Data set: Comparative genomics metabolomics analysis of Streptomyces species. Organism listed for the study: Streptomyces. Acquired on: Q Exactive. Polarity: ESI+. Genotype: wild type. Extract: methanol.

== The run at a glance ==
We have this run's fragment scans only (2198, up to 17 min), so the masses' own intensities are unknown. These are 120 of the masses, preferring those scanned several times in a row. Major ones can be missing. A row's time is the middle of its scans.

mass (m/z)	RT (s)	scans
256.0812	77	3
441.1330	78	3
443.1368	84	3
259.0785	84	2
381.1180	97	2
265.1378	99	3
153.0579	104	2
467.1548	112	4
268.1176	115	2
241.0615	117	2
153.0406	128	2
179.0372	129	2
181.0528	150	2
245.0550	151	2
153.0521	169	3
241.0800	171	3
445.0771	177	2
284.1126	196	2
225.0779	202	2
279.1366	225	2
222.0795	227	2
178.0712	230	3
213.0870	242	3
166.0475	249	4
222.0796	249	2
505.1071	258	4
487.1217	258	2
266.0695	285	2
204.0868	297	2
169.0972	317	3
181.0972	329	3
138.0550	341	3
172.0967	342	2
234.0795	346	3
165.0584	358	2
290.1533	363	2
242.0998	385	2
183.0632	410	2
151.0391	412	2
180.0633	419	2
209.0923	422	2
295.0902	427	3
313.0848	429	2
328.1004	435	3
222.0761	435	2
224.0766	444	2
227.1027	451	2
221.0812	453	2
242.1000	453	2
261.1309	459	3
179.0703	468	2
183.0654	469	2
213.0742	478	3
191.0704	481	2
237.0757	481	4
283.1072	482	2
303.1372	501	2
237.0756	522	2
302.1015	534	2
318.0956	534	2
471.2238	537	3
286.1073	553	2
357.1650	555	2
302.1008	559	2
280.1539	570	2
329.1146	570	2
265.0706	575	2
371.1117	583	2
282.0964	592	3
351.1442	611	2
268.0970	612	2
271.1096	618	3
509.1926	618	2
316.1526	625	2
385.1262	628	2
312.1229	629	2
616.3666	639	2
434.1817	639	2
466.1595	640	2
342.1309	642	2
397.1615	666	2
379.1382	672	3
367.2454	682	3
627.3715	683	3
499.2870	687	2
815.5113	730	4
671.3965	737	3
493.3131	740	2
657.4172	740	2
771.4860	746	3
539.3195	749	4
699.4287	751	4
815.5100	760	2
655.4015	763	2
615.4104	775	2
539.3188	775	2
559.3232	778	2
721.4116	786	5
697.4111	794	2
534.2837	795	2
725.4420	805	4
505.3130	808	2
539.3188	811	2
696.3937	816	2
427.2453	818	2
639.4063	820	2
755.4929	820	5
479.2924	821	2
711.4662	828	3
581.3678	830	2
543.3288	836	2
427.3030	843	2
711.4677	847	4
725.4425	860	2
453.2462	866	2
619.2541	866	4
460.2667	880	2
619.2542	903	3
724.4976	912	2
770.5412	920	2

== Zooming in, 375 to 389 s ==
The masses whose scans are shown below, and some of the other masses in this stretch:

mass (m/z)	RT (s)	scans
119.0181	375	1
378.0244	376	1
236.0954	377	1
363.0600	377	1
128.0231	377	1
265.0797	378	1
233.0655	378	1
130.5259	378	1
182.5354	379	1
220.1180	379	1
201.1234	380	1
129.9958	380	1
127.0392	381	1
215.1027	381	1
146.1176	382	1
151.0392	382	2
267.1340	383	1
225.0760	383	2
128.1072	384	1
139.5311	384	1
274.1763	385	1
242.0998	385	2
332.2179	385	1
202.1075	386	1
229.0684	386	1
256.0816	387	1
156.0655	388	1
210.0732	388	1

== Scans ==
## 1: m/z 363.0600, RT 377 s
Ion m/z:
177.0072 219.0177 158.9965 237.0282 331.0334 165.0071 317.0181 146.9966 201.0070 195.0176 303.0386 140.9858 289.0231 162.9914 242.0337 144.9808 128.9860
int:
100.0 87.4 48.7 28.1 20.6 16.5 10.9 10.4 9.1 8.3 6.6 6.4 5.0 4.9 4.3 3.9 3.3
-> Likely metal adduct ion. (p = 0.80)

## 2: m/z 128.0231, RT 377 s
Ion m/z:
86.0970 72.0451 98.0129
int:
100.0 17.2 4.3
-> Formula: undetermined. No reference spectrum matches.

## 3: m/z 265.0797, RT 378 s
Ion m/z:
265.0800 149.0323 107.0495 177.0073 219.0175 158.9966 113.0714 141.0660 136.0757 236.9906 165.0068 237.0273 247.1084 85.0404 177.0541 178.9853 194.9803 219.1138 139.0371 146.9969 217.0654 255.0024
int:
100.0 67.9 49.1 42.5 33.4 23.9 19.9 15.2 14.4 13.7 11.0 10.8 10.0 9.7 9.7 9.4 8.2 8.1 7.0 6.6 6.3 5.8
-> Likely formula C10H14N2O5 ([M+Na]+, ion C10H14N2NaO5+). (p = 0.94).
Candidates for C10H14N2O5 [M+Na]+, with the chance of each: Thymidine, Cc1cn(C2CC(O)C(CO)O2)c(=O)[nH]c1=O, p=13% | other, p=87%
Peak formulas, by exact mass: 85.0404: C3H5N2O+ | 107.0495: C7H7O+ | 113.0714: C5H9N2O+ | 136.0757: C8H10NO+ | 139.0371: C5H8NaO3+ | 141.0660: C6H9N2O2+ | 149.0323: C5H6N2NaO2+ | 177.0541: C10H9O3+ | 265.0800: precursor

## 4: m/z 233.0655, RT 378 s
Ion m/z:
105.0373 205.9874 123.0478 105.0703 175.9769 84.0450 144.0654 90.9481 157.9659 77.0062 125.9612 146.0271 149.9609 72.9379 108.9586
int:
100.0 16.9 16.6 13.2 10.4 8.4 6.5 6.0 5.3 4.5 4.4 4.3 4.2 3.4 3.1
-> Small ions: 84.0450 C4H6NO+. Formula: undetermined. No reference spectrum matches.

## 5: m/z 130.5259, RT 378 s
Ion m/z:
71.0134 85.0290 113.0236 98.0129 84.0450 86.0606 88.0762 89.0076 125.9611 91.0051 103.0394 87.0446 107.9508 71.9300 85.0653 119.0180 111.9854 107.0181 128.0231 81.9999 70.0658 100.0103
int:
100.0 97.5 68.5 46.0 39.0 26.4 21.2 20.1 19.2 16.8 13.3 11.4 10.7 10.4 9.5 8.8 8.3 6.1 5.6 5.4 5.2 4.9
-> Formula: undetermined. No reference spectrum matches.

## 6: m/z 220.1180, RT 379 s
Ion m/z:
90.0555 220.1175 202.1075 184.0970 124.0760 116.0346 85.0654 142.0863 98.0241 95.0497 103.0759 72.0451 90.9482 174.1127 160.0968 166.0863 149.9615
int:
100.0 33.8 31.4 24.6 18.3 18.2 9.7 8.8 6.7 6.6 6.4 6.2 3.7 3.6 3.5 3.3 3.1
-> [M+H]+ of pantothenic acid (C9H17NO5); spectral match. CC(C)(CO)C(O)C(=O)NCCC(=O)O. Compound class: Organic oxygen compounds > Organooxygen compounds.
Peak formulas, by exact mass: 72.0451: C3H6NO+ | 85.0654: C5H9O+ | 90.0555: C3H8NO2+ | 95.0497: C6H7O+ | 98.0241: C4H4NO2+ | 103.0759: C5H11O2+ from *C(O)C(C)(C)CO | 116.0346: C4H6NO3+ from *C(=O)NCCC(=O)O | 124.0760: C7H10NO+ | 142.0863: C7H12NO2+ (loss of C2H6O3) | 160.0968: C7H14NO3+ from *CNC(=O)C(O)C(C)(C)CO | 166.0863: C9H12NO2+ (loss of 3 H2O) | 174.1127: C8H16NO3+ (loss of CH2O2) | 184.0970: C9H14NO3+ (loss of 2 H2O) | 202.1075: C9H16NO4+ (loss of H2O) | 220.1175: precursor

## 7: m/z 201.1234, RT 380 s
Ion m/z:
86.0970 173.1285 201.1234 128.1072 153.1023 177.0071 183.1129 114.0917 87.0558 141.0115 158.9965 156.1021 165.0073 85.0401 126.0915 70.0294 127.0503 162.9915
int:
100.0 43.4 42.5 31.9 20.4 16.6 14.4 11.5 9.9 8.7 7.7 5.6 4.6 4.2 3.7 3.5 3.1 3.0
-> Ion formula C9H17N2O3+; adduct and structure open. (p = 1.00). Likely class: Carboxylic acids and derivatives.
Peak formulas, by exact mass: 85.0401: C3H5N2O+ | 86.0970: C5H12N+ | 87.0558: C3H7N2O+ | 114.0917: C6H12NO+ (loss of C3H5NO2) | 128.1072: C7H14NO+ (loss of C2H3NO2) | 153.1023: C8H13N2O+ (loss of CH4O2) | 156.1021: C8H14NO2+ (loss of CH3NO) | 173.1285: C8H17N2O2+ (loss of CO) | 183.1129: C9H15N2O2+ (loss of H2O) | 201.1234: precursor

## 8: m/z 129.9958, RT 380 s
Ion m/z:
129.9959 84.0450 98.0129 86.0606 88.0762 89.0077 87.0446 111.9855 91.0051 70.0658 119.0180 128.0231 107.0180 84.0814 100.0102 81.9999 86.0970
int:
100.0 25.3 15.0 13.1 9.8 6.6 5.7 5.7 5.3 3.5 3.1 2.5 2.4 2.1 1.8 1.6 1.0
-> Precursor loses H2O to 111.9855. Formula: undetermined. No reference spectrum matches.

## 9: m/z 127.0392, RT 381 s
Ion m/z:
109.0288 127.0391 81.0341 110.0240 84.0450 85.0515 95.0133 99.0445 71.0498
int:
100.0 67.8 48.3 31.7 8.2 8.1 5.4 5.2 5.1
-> Ion formula C6H7O3+; adduct and structure open. (p = 1.00).
Peak formulas, by exact mass: 71.0498: C4H7O+ (loss of C2O2) | 81.0341: C5H5O+ (loss of CH2O2) | 95.0133: C5H3O2+ (loss of CH4O) | 99.0445: C5H7O2+ (loss of CO) | 109.0288: C6H5O2+ (loss of H2O) | 127.0391: precursor

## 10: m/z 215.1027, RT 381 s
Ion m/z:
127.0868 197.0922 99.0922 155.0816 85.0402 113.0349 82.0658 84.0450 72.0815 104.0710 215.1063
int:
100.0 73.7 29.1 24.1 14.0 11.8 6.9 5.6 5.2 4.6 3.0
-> Likely formula C9H14N2O4 ([M+H]+, ion C9H15N2O4+). (p = 0.98). Likely class: Carboxylic acids and derivatives.
Candidates for C9H14N2O4 [M+H]+, with the chance of each: Cairomycin A, CC(C)C1NC(=O)C(CC(=O)O)NC1=O, p=10% | other, p=90%
Peak formulas, by exact mass: 72.0815: C4H10N+ | 82.0658: C5H8N+ | 84.0450: C4H6NO+ | 85.0402: C3H5N2O+ | 99.0922: C5H11N2+ | 104.0710: C4H10NO2+ | 113.0349: C4H5N2O2+ | 127.0868: C6H11N2O+ (loss of C3H4O3) | 155.0816: C7H11N2O2+ (loss of C2H4O2) | 197.0922: C9H13N2O3+ (loss of H2O)

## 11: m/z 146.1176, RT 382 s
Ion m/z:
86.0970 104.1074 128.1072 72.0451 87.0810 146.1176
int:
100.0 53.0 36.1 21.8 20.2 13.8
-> Ion formula C7H16NO2+; adduct and structure open. (p = 1.00).
Peak formulas, by exact mass: 72.0451: C3H6NO+ (loss of C4H10O) | 86.0970: C5H12N+ (loss of C2H4O2) | 87.0810: C5H11O+ (loss of C2H5NO) | 104.1074: C5H14NO+ (loss of C2H2O) | 128.1072: C7H14NO+ (loss of H2O) | 146.1176: precursor

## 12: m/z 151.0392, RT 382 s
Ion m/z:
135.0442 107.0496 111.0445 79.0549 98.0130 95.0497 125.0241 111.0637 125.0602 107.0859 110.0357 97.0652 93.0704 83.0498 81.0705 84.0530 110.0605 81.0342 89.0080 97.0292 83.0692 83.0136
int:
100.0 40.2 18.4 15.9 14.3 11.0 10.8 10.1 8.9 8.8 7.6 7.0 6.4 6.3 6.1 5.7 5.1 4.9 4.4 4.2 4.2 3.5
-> Ion formula C8H7O3+; adduct and structure open.

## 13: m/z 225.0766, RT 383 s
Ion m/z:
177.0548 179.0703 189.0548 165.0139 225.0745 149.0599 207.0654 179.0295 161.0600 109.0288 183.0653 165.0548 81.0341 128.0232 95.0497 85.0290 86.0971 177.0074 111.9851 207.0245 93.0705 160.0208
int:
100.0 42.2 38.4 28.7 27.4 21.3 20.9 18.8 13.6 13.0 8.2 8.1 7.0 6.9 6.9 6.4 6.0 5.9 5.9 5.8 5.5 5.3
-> Likely formula C11H12O5 ([M+H]+, ion C11H13O5+). (p = 0.84).
Peak formulas, by exact mass: 81.0341: C5H5O+ | 85.0290: C4H5O2+ | 93.0705: C7H9+ | 95.0497: C6H7O+ | 109.0288: C6H5O2+ | 149.0599: C9H9O2+ (loss of C2H4O3) | 161.0600: C10H9O2+ (loss of CH2O2 + H2O) | 165.0548: C9H9O3+ (loss of C2H4O2) | 177.0548: C10H9O3+ (loss of CH4O2) | 179.0703: C10H11O3+ (loss of CH2O2) | 183.0653: C9H11O4+ (loss of C2H2O) | 189.0548: C11H9O3+ (loss of 2 H2O) | 207.0654: C11H11O4+ (loss of H2O) | 225.0745: precursor

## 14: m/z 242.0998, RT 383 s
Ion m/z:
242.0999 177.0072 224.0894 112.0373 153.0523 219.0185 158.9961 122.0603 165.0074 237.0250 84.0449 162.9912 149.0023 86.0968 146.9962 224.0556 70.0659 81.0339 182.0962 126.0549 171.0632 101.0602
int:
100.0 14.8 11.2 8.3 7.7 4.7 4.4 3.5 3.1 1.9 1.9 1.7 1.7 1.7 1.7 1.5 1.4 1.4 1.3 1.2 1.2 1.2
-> Ion formula C9H17NNaO5+; adduct and structure open.

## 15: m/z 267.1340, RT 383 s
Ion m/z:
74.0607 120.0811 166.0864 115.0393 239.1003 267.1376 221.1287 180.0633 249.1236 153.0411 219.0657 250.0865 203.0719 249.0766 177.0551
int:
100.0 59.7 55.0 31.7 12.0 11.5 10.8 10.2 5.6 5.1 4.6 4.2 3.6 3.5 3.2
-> Likely formula C13H18N2O4 ([M+H]+, ion C13H19N2O4+). (p = 0.95). Likely class: Carboxylic acids and derivatives.
Candidates for C13H18N2O4 [M+H]+, with the chance of each: H-Thr-Phe-OH, CC(O)C(N)C(=O)NC(Cc1ccccc1)C(=O)O, p=10% | other, p=90%
Peak formulas, by exact mass: 74.0607: C3H8NO+ | 115.0393: C5H7O3+ | 120.0811: C8H10N+ | 166.0864: C9H12NO2+ | 221.1287: C12H17N2O2+ (loss of CH2O2) | 249.1236: C13H17N2O3+ (loss of H2O) | 267.1376: precursor

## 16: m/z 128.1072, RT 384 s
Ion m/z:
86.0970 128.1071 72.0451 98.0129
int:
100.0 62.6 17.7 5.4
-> Ion formula C7H14NO+; adduct and structure open. (p = 1.00).
Peak formulas, by exact mass: 72.0451: C3H6NO+ (loss of C4H8) | 86.0970: C5H12N+ (loss of C2H2O) | 128.1071: precursor

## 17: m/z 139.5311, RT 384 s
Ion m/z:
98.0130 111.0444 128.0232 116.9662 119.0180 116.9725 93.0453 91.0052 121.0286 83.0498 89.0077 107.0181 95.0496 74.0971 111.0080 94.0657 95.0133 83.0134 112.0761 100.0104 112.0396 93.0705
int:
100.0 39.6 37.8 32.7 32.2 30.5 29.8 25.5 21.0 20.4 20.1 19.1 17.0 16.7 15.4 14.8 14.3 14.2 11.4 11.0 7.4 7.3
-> Formula: undetermined. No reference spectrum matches.

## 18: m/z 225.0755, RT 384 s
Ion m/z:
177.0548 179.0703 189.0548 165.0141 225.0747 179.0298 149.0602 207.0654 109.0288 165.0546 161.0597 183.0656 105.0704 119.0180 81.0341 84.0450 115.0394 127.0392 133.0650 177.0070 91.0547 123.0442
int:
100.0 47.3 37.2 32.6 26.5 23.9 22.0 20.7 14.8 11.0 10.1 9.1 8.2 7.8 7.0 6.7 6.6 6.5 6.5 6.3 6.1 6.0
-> Ion formula C11H13O5+; adduct and structure open. (p = 1.00).
Peak formulas, by exact mass: 81.0341: C5H5O+ | 91.0547: C7H7+ | 105.0704: C8H9+ | 109.0288: C6H5O2+ | 115.0394: C5H7O3+ | 123.0442: C7H7O2+ | 127.0392: C6H7O3+ (loss of C5H6O2) | 133.0650: C9H9O+ (loss of C2H4O4) | 149.0602: C9H9O2+ (loss of C2H4O3) | 161.0597: C10H9O2+ (loss of CH2O2 + H2O) | 165.0546: C9H9O3+ (loss of C2H4O2) | 177.0548: C10H9O3+ (loss of CH4O2) | 179.0703: C10H11O3+ (loss of CH2O2) | 183.0656: C9H11O4+ (loss of C2H2O) | 189.0548: C11H9O3+ (loss of 2 H2O) | 207.0654: C11H11O4+ (loss of H2O) | 225.0747: precursor

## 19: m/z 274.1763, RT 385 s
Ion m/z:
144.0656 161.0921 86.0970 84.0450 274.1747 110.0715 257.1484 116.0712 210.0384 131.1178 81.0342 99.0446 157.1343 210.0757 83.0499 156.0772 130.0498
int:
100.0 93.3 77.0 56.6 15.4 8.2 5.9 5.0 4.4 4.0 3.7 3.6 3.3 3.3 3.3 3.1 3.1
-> Likely formula C12H23N3O4 ([M+H]+, ion C12H24N3O4+). (p = 0.99). Likely class: Carboxylic acids and derivatives.
Candidates for C12H23N3O4 [M+H]+, with the chance of each: COC(=O)C(CCC(N)=O)NC(=O)C(N)CC(C)C (in silico), p=13% | CCC(C)C(N)C(=O)NC(CCC(N)=O)C(=O)OC (in silico), p=5% | other, p=82%
Peak formulas, by exact mass: 84.0450: C4H6NO+ | 86.0970: C5H12N+ | 110.0715: C5H8N3+ | 116.0712: C5H10NO2+ | 144.0656: C6H10NO3+ | 161.0921: C6H13N2O3+ | 274.1747: precursor

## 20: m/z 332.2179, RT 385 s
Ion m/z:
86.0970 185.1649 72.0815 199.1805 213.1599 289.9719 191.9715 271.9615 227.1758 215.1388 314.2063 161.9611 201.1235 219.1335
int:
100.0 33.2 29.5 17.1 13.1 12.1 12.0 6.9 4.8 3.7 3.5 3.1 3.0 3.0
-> Likely formula C15H29N3O5 ([M+H]+, ion C15H30N3O5+). (p = 0.96). Likely class: Polypeptides.
Candidates for C15H29N3O5 [M+H]+, with the chance of each: Ile-Ile-Ser, CCC(C)C(N)C(=O)NC(C(=O)NC(CO)C(=O)O)C(C)CC, p=9% | Ile-Leu-Ser, CCC(C)C(N)C(=O)NC(CC(C)C)C(=O)NC(CO)C(=O)O, p=8% | Leu-Ile-Ser, CCC(C)C(NC(=O)C(N)CC(C)C)C(=O)NC(CO)C(=O)O, p=7% | Leu-Leu-Ser, CC(C)CC(N)C(=O)NC(CC(C)C)C(=O)NC(CO)C(=O)O, p=5% | other, p=71%
Peak formulas, by exact mass: 72.0815: C4H10N+ | 86.0970: C5H12N+ | 185.1649: C10H21N2O+ | 199.1805: C11H23N2O+ | 213.1599: C11H21N2O2+ | 227.1758: C12H23N2O2+

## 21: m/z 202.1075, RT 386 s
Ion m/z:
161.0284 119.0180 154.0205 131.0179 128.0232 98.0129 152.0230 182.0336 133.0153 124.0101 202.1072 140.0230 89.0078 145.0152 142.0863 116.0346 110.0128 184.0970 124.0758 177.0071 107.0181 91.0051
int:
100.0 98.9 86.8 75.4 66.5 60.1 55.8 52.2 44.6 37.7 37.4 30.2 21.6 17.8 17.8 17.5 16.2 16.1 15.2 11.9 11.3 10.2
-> Ion formula C9H16NO4+; adduct and structure open. This scan alone may not settle the call. Much of the strong signal is not assigned to this ion.

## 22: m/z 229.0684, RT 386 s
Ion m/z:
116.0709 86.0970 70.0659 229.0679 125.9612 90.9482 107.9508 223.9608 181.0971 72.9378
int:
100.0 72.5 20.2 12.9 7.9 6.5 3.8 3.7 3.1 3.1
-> Small ions: 70.0659 C4H8N+. Formula: undetermined. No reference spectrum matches.

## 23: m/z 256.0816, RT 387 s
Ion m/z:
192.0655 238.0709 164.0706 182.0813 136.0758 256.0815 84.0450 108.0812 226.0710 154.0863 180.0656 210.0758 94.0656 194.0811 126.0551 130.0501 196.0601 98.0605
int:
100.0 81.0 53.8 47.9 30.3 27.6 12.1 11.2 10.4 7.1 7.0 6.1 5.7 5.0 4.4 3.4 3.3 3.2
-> Ion formula C11H14NO6+; adduct and structure open. (p = 0.99). Likely class: Carboxylic acids and derivatives.
Peak formulas, by exact mass: 84.0450: C4H6NO+ | 94.0656: C6H8N+ | 108.0812: C7H10N+ | 126.0551: C6H8NO2+ | 136.0758: C8H10NO+ | 154.0863: C8H12NO2+ | 164.0706: C9H10NO2+ (loss of C2H4O4) | 180.0656: C9H10NO3+ (loss of C2H4O3) | 182.0813: C9H12NO3+ (loss of C2H2O3) | 192.0655: C10H10NO3+ (loss of CH2O2 + H2O) | 194.0811: C10H12NO3+ (loss of CH2O3) | 210.0758: C10H12NO4+ (loss of CH2O2) | 226.0710: C10H12NO5+ (loss of CH2O) | 238.0709: C11H12NO5+ (loss of H2O) | 256.0815: precursor

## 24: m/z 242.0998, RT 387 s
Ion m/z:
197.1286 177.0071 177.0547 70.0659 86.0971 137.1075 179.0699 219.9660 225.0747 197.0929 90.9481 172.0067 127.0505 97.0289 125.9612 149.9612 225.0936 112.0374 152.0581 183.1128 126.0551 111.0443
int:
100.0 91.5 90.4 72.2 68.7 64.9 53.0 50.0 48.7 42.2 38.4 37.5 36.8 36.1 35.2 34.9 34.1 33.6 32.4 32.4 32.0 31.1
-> Ion formula C9H17NNaO5+; adduct and structure open. This scan alone may not settle the call. Much of the strong signal is not assigned to this ion.

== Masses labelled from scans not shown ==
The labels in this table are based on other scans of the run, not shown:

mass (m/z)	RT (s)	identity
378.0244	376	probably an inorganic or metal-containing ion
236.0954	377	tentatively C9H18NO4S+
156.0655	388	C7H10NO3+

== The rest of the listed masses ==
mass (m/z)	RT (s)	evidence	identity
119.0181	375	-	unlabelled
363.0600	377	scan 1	probably a metal adduct ion
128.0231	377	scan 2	unlabelled
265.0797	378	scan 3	probably C10H14N2O5 [M+Na]+
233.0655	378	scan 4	unlabelled
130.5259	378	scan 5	unlabelled
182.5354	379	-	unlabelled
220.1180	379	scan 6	putatively pantothenic acid, C9H17NO5 [M+H]+
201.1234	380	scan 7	C9H17N2O3+
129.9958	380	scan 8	unlabelled
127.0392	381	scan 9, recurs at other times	C6H7O3+ (perhaps background, or a peak's tail)
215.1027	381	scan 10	probably C9H14N2O4 [M+H]+
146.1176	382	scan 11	C7H16NO2+
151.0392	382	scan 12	probably C8H7O3+
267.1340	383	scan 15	probably C13H18N2O4 [M+H]+
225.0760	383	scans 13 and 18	probably C11H12O5 [M+H]+
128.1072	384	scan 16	C7H14NO+
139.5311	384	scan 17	unlabelled
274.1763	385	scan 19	probably C12H23N3O4 [M+H]+
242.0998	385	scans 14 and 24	probably C9H17NNaO5+
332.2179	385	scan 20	probably C15H29N3O5 [M+H]+
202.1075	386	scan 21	probably C9H16NO4+ (the spectrum may be mixed)
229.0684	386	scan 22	unlabelled
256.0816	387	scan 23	C11H14NO6+
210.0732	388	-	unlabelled